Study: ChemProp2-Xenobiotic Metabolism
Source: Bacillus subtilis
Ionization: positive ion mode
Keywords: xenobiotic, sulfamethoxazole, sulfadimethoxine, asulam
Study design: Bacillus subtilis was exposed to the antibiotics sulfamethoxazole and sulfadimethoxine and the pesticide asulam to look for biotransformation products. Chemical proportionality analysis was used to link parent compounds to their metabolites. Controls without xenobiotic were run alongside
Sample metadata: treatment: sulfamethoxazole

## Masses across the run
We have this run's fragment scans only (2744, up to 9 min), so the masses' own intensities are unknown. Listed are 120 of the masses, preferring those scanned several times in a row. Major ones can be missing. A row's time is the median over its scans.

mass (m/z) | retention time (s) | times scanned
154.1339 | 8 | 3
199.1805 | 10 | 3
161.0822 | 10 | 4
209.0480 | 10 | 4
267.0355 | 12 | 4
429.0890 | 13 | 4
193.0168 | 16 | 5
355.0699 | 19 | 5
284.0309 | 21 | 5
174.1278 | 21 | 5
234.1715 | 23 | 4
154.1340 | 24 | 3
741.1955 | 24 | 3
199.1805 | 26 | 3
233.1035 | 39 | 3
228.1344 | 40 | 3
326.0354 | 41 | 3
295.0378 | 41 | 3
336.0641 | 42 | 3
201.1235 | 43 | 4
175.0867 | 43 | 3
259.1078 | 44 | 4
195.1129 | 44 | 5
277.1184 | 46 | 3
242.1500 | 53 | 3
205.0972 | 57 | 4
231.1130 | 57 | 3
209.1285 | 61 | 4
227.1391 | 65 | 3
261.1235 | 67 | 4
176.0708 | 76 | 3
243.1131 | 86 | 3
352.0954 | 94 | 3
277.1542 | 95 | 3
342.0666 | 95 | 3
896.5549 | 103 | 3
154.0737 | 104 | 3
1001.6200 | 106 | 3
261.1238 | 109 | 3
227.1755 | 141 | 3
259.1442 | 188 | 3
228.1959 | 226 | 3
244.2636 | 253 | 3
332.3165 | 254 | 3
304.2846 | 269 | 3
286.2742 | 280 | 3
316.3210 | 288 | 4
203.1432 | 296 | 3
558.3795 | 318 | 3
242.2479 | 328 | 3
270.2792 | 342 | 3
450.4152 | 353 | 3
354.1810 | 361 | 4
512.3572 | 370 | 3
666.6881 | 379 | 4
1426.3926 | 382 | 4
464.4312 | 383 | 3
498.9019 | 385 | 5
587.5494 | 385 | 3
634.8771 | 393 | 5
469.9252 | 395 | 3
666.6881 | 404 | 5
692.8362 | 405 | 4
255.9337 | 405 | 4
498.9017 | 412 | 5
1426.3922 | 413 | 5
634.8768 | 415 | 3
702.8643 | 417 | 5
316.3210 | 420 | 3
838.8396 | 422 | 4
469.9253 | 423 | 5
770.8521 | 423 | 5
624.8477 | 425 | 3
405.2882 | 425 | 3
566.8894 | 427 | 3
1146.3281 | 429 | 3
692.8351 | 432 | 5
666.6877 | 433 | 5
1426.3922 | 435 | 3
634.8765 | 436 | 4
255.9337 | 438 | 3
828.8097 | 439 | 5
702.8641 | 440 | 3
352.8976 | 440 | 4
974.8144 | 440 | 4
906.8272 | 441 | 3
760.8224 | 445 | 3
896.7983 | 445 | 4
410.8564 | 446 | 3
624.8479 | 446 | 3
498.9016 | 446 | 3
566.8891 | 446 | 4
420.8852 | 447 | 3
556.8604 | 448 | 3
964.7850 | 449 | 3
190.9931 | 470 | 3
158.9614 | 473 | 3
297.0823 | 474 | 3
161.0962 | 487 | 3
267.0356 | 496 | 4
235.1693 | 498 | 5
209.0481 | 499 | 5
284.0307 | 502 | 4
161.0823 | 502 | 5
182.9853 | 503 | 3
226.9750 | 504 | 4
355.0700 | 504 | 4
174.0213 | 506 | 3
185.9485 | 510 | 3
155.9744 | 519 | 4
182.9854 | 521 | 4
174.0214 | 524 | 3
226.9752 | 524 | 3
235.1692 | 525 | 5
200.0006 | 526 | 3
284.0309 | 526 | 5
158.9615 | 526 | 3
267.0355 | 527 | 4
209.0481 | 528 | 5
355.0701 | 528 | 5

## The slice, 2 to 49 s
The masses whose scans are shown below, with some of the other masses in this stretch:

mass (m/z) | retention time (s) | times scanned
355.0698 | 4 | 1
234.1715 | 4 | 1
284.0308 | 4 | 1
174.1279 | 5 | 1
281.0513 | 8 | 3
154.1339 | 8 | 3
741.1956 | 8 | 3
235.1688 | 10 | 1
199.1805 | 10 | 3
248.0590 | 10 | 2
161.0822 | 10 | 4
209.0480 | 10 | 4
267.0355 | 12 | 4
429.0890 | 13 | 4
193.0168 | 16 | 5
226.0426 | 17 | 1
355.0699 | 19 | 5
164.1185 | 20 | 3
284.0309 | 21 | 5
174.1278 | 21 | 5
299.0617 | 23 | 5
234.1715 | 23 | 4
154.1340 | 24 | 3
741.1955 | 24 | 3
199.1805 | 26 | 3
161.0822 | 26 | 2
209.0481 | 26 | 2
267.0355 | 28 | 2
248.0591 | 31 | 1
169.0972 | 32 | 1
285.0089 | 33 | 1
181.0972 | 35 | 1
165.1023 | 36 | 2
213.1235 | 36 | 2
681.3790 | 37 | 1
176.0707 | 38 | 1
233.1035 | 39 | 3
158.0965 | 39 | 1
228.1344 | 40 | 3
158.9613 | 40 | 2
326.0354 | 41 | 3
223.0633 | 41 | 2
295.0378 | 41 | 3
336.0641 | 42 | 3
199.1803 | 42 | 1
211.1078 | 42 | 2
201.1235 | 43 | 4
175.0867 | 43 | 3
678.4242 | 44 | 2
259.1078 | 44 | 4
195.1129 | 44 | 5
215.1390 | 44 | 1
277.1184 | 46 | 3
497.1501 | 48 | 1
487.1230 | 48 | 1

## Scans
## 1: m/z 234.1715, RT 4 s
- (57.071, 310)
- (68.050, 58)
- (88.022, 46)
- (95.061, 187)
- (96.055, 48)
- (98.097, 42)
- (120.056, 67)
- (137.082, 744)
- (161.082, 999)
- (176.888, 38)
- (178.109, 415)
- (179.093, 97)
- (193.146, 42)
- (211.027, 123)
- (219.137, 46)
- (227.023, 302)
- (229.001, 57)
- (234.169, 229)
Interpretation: Likely formula C12H19N5 ([M+H]+, ion C12H20N5+).
Fragment ions:
  57.071 C4H9+
  68.050 C4H6N+
  95.061 C5H7N2+
  96.055 C4H6N3+
  98.097 C6H12N+
  120.056 C6H6N3+
  137.082 C6H9N4+ (loss of C6H11N)
  161.082 C8H9N4+ (loss of C4H11N)
  178.109 C8H12N5+ (loss of C4H8)
  193.146 C10H17N4+ (loss of C2H3N)

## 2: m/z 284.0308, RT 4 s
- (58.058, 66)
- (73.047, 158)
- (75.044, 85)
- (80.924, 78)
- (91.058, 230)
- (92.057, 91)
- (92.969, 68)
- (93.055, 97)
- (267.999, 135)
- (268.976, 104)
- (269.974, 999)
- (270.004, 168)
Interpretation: Likely inorganic or metal-containing ion. A better scan would help confirm this.

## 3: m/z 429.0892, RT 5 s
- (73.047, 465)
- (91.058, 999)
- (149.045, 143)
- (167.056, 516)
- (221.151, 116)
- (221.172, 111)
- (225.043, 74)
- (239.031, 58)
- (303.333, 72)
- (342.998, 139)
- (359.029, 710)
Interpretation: Likely siloxane background ion.

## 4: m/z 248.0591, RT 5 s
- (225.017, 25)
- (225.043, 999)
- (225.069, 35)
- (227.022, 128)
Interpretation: Likely siloxane background ion.

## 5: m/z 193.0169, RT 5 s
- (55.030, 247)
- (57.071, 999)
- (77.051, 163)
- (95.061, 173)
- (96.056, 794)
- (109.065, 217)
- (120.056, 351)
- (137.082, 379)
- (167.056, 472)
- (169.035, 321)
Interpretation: Formula: undetermined. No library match.

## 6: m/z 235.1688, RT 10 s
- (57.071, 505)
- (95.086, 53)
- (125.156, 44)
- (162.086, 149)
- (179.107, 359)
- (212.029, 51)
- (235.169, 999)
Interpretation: Tentatively 3,5-Ditert-butyl-4-hydroxybenzaldehyde, CC(C)(C)c1cc(C=O)cc(C(C)(C)C)c1O or a related isomer (C15H22O2, [M+H]+).
Chance of each structure for C15H22O2 [M+H]+:
  3,5-Ditert-butyl-4-hydroxybenzaldehyde, CC(C)(C)c1cc(C=O)cc(C(C)(C)C)c1O: 0.43
  3,5-Di-tert-butylsalicylaldehyde, CC(C)(C)c1cc(C=O)c(O)c(C(C)(C)C)c1: 0.06
  other: 0.51
Fragment ions:
  57.071 C4H9+
  95.086 C7H11+
  179.107 C11H15O2+ (loss of C4H8)
  235.169 C15H23O2+ precursor

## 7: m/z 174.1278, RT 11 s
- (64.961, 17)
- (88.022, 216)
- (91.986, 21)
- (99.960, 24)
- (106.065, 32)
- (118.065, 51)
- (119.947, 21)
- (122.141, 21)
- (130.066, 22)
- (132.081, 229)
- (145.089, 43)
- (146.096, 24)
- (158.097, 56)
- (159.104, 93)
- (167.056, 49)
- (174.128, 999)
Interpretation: Tentatively 2,2,4-Trimethyl-1,2-dihydroquinoline, CC1=CC(C)(C)Nc2ccccc21 (C12H15N, [M+H]+).
Chance of each structure for C12H15N [M+H]+:
  2,2,4-Trimethyl-1,2-dihydroquinoline, CC1=CC(C)(C)Nc2ccccc21: 0.66
  other: 0.34
Fragment ions:
  106.065 C7H8N+ (loss of C5H8)
  118.065 C8H8N+ (loss of C4H8)
  132.081 C9H10N+ (loss of C3H6)
  145.089 C10H11N+•
  158.097 C11H12N+ (loss of CH4)
  159.104 C11H13N+•
  174.128 C12H16N+ precursor

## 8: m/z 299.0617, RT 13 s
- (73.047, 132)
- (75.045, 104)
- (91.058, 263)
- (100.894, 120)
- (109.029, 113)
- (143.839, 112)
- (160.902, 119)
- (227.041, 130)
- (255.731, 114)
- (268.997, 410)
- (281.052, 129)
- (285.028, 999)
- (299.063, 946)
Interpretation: Mass differences fit H2O to 281.052. Small ions: 75.045 C3H7O2+. Formula: undetermined. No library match.

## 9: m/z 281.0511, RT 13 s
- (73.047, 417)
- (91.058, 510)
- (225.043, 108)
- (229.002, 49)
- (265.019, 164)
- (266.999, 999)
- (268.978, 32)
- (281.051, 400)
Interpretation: Likely siloxane background ion.

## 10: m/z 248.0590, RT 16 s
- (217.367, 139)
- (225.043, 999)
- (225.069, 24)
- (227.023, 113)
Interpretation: Likely siloxane background ion.

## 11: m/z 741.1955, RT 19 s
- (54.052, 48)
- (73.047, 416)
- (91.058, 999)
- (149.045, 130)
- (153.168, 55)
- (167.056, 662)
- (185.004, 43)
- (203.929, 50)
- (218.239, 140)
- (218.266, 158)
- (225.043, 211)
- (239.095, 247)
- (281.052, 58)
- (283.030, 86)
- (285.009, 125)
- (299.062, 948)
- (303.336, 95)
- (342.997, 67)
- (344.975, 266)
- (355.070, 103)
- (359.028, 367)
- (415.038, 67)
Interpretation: Likely siloxane background ion.

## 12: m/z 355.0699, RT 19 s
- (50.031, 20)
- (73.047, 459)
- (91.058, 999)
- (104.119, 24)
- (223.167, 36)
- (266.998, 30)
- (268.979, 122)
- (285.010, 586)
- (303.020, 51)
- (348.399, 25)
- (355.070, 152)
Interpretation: Likely siloxane background ion.

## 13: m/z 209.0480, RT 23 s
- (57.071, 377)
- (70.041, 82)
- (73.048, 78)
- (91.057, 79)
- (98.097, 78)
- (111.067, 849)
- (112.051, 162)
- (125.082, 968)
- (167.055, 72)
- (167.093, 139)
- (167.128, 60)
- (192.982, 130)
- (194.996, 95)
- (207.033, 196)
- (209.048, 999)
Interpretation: Likely siloxane background ion. A better scan would help confirm this.

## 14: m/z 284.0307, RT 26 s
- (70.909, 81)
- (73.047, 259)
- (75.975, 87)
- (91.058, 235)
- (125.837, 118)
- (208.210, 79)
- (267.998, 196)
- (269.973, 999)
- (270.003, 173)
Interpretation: Likely inorganic or metal-containing ion. A better scan would help confirm this.

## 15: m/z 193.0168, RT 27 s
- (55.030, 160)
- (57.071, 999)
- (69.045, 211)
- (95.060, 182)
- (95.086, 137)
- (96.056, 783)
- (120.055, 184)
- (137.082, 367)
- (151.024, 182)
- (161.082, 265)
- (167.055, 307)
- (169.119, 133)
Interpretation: Likely siloxane background ion. A better scan would help confirm this.

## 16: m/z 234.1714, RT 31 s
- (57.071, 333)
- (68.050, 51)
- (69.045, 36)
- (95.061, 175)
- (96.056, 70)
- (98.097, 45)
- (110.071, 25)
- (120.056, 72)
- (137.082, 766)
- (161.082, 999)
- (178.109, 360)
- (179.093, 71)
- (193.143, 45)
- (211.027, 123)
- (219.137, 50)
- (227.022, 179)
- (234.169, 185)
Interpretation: Likely formula C12H19N5 ([M+H]+, ion C12H20N5+).
Fragment ions:
  57.071 C4H9+
  68.050 C4H6N+
  95.061 C5H7N2+
  96.056 C4H6N3+
  98.097 C6H12N+
  120.056 C6H6N3+
  137.082 C6H9N4+ (loss of C6H11N)
  161.082 C8H9N4+ (loss of C4H11N)
  178.109 C8H12N5+ (loss of C4H8)
  234.169 C12H20N5+ precursor

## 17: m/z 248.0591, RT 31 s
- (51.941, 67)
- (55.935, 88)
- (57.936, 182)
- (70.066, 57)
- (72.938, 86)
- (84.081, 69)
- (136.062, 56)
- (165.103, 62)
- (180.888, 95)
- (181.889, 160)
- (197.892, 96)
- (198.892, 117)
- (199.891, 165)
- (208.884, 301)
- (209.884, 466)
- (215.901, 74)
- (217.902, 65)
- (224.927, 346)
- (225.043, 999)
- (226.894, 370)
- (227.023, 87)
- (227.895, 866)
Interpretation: Small ions: 136.062 C5H6N5+. Formula: undetermined. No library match.

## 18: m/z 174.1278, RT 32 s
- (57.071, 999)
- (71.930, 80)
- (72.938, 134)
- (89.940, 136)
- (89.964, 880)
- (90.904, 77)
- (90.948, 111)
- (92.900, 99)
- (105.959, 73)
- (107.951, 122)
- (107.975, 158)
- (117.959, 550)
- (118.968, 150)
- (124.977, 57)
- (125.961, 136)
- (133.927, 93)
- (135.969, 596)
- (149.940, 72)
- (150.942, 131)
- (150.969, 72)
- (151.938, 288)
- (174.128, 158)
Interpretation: Tentative composition C12H16N+. Some main peaks are unassigned, so the spectrum may be mixed.

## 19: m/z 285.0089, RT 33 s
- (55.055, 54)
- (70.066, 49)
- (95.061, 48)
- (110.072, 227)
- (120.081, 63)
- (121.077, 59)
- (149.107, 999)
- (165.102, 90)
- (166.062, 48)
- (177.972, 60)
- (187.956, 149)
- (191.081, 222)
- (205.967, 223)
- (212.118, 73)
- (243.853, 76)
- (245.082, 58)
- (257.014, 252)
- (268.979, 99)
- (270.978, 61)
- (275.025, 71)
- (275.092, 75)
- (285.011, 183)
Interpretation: Likely inorganic or metal-containing ion. A better scan would help confirm this.

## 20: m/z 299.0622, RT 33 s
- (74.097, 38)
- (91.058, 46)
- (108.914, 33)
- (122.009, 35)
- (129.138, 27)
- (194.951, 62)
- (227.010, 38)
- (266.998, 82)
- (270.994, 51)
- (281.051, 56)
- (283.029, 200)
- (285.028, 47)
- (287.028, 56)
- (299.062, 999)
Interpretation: Mass differences fit H2O to 281.051. Small ions: 74.097 C4H12N+. Formula: undetermined. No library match.

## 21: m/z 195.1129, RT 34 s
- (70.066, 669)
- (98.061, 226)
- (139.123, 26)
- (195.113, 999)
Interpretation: [M+H]+ of C10H14N2O2; probably O=C1C2CCCN2C(=O)C2CCCN12 or a near isomer.
Fragment ions:
  70.066 C4H8N+
  98.061 C5H8NO+ (loss of C5H7NO)
  195.113 C10H15N2O2+ precursor

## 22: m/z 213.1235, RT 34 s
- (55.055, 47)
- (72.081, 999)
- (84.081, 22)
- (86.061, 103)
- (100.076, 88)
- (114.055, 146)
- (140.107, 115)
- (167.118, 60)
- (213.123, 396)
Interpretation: Likely formula C10H16N2O3 ([M+H]+, ion C10H17N2O3+). Likely class: Carboxylic acids and derivatives.
Chance of each structure for C10H16N2O3 [M+H]+:
  CC(C)C1NC(=O)C2C(O)CCN2C1=O: 0.18
  staphyloamide B, CC(C)C1NC(=O)C2(O)CCCN2C1=O: 0.11
  CC(C)C1NC(=O)C2CC(O)CN2C1=O: 0.10
  other: 0.61
Fragment ions:
  55.055 C4H7+
  72.081 C4H10N+
  86.061 C4H8NO+
  100.076 C5H10NO+
  114.055 C5H8NO2+ (loss of C5H9NO)
  140.107 C8H14NO+ (loss of C2H3NO2)
  167.118 C9H15N2O+ (loss of CH2O2)
  213.123 C10H17N2O3+ precursor

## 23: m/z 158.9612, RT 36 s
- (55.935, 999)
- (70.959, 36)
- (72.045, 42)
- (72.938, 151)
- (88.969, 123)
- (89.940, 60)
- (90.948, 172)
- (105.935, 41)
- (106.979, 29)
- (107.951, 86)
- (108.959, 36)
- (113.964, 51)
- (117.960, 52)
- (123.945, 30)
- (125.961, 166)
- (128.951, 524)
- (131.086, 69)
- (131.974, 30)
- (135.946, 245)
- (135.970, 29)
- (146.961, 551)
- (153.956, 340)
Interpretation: Likely inorganic or metal-containing ion.

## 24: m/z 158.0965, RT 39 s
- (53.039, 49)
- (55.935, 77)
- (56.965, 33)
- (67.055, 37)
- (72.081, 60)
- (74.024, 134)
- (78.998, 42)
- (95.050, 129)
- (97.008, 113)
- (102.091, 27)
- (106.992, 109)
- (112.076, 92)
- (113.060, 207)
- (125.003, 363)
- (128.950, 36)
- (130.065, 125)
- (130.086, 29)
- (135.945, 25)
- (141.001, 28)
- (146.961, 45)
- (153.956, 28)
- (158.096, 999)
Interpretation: Mass differences fit C2H4 to 130.065. Small ions: 130.065 C9H8N+. Possible markers: 130.065 (indole methylene). Formula: undetermined. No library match.

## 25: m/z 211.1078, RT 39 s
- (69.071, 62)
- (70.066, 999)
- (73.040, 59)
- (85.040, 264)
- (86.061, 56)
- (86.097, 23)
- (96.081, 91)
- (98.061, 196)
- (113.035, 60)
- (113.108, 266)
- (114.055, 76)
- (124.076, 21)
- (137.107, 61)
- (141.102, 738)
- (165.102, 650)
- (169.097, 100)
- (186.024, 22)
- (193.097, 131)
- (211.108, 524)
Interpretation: Tentatively Pelopurin A, O=C1C2CCCN2C(=O)C2(O)CCCN12 or a related isomer (C10H14N2O3, [M+H]+). Likely class: Carboxylic acids and derivatives.
Chance of each structure for C10H14N2O3 [M+H]+:
  Pelopurin A, O=C1C2CCCN2C(=O)C2(O)CCCN12: 0.30
  CC1=C(C)C(=O)N2CCCC2N(O)C1=O: 0.03
  C=CCC1C(=O)N2CCCC2C(=O)N1O: 0.03
  other: 0.64
Fragment ions:
  69.071 C5H9+
  70.066 C4H8N+
  73.040 C2H5N2O+
  85.040 C3H5N2O+
  86.061 C4H8NO+
  96.081 C6H10N+
  98.061 C5H8NO+
  113.035 C4H5N2O2+ (loss of C6H10O)
  113.108 C6H13N2+ (loss of C4H2O3)
  114.055 C5H8NO2+ (loss of C5H7NO)
  137.107 C8H13N2+ (loss of C2H2O3)
  141.102 C7H13N2O+ (loss of C3H2O2)
  165.102 C9H13N2O+ (loss of CH2O2)
  169.097 C8H13N2O2+ (loss of C2H2O)
  193.097 C10H13N2O2+ (loss of H2O)
  211.108 C10H15N2O3+ precursor

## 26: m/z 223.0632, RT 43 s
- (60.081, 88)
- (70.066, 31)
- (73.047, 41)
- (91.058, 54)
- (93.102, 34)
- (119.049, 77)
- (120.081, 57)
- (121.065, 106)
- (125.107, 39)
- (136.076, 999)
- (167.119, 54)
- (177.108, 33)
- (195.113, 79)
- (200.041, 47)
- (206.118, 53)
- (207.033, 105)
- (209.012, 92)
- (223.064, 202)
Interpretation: Small ions: 136.076 C8H10NO+, 121.065 C8H9O+, 120.081 C8H10N+. Possible markers: 136.076 (tyrosine immonium). Formula: undetermined. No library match.

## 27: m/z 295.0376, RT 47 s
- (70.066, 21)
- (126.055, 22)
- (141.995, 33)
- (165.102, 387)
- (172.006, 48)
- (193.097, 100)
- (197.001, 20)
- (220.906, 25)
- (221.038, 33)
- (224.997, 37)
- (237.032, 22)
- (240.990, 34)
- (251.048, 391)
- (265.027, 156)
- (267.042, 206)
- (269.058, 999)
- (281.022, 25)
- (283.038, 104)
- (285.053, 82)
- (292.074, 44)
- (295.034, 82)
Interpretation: Mass differences fit CO to 267.042, CH2O to 265.027, CO2 to 251.048. Formula: undetermined. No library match.

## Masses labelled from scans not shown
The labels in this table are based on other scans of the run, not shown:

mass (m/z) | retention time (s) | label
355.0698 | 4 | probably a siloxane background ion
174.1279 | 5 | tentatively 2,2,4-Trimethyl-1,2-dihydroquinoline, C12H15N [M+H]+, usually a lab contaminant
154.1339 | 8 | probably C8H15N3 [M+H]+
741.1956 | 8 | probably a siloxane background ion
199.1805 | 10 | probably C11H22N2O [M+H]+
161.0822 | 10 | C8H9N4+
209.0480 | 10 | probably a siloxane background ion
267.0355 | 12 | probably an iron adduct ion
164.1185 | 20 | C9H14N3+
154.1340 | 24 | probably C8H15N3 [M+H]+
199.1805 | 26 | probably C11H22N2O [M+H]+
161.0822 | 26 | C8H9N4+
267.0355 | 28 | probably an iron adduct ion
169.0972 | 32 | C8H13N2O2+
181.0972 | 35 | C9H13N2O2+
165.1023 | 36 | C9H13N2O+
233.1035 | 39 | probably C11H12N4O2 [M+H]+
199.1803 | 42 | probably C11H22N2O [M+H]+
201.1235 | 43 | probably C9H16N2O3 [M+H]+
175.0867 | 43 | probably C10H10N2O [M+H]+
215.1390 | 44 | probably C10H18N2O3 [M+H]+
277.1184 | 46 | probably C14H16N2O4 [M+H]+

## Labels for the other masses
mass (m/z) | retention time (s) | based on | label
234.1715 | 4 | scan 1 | probably C12H19N5 [M+H]+
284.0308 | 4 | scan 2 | probably an inorganic or metal-containing ion
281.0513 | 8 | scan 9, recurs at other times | probably a siloxane background ion (perhaps background, or a peak's tail)
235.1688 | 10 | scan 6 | tentatively 3,5-Ditert-butyl-4-hydroxybenzaldehyde or an isomer, C15H22O2 [M+H]+, usually a lab contaminant
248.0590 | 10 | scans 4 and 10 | probably a siloxane background ion
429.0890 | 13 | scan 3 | probably a siloxane background ion
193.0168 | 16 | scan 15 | probably a siloxane background ion
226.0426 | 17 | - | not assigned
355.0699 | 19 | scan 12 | probably a siloxane background ion
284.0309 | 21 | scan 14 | probably an inorganic or metal-containing ion
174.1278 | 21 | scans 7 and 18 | tentatively 2,2,4-Trimethyl-1,2-dihydroquinoline, C12H15N [M+H]+, usually a lab contaminant
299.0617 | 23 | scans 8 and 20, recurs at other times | not assigned (perhaps background, or a peak's tail)
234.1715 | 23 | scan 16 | probably C12H19N5 [M+H]+
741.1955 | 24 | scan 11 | probably a siloxane background ion
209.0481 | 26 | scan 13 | probably a siloxane background ion
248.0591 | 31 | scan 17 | not assigned
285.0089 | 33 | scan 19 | probably an inorganic or metal-containing ion
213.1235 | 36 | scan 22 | probably C10H16N2O3 [M+H]+
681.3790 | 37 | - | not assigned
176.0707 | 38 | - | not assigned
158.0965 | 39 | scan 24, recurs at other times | not assigned (perhaps background, or a peak's tail)
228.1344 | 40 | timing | probably [M+NH4]+ of the molecule that gives 211.1078 (tentatively Pelopurin A or an isomer)
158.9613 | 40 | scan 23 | probably an inorganic or metal-containing ion
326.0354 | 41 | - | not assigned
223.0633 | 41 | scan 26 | not assigned
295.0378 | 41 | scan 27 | not assigned
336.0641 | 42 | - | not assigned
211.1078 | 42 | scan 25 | tentatively Pelopurin A or an isomer, C10H14N2O3 [M+H]+
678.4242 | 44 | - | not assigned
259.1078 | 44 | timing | probably [M+H-H2O]+ of the molecule that gives 277.1184 (C14H16N2O4)
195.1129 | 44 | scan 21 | likely O=C1C2CCCN2C(=O)C2CCCN12 or an isomer, C10H14N2O2 [M+H]+
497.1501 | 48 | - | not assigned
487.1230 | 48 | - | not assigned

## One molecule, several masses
- At 42 s, 2 masses probably come from one molecule, tentatively Pelopurin A or an isomer (C10H14N2O3): 211.1078 [M+H]+ and 228.1344 [M+NH4]+.
- At 46 s, 2 masses probably come from one molecule, C14H16N2O4: 277.1184 [M+H]+ and 259.1078 [M+H-H2O]+.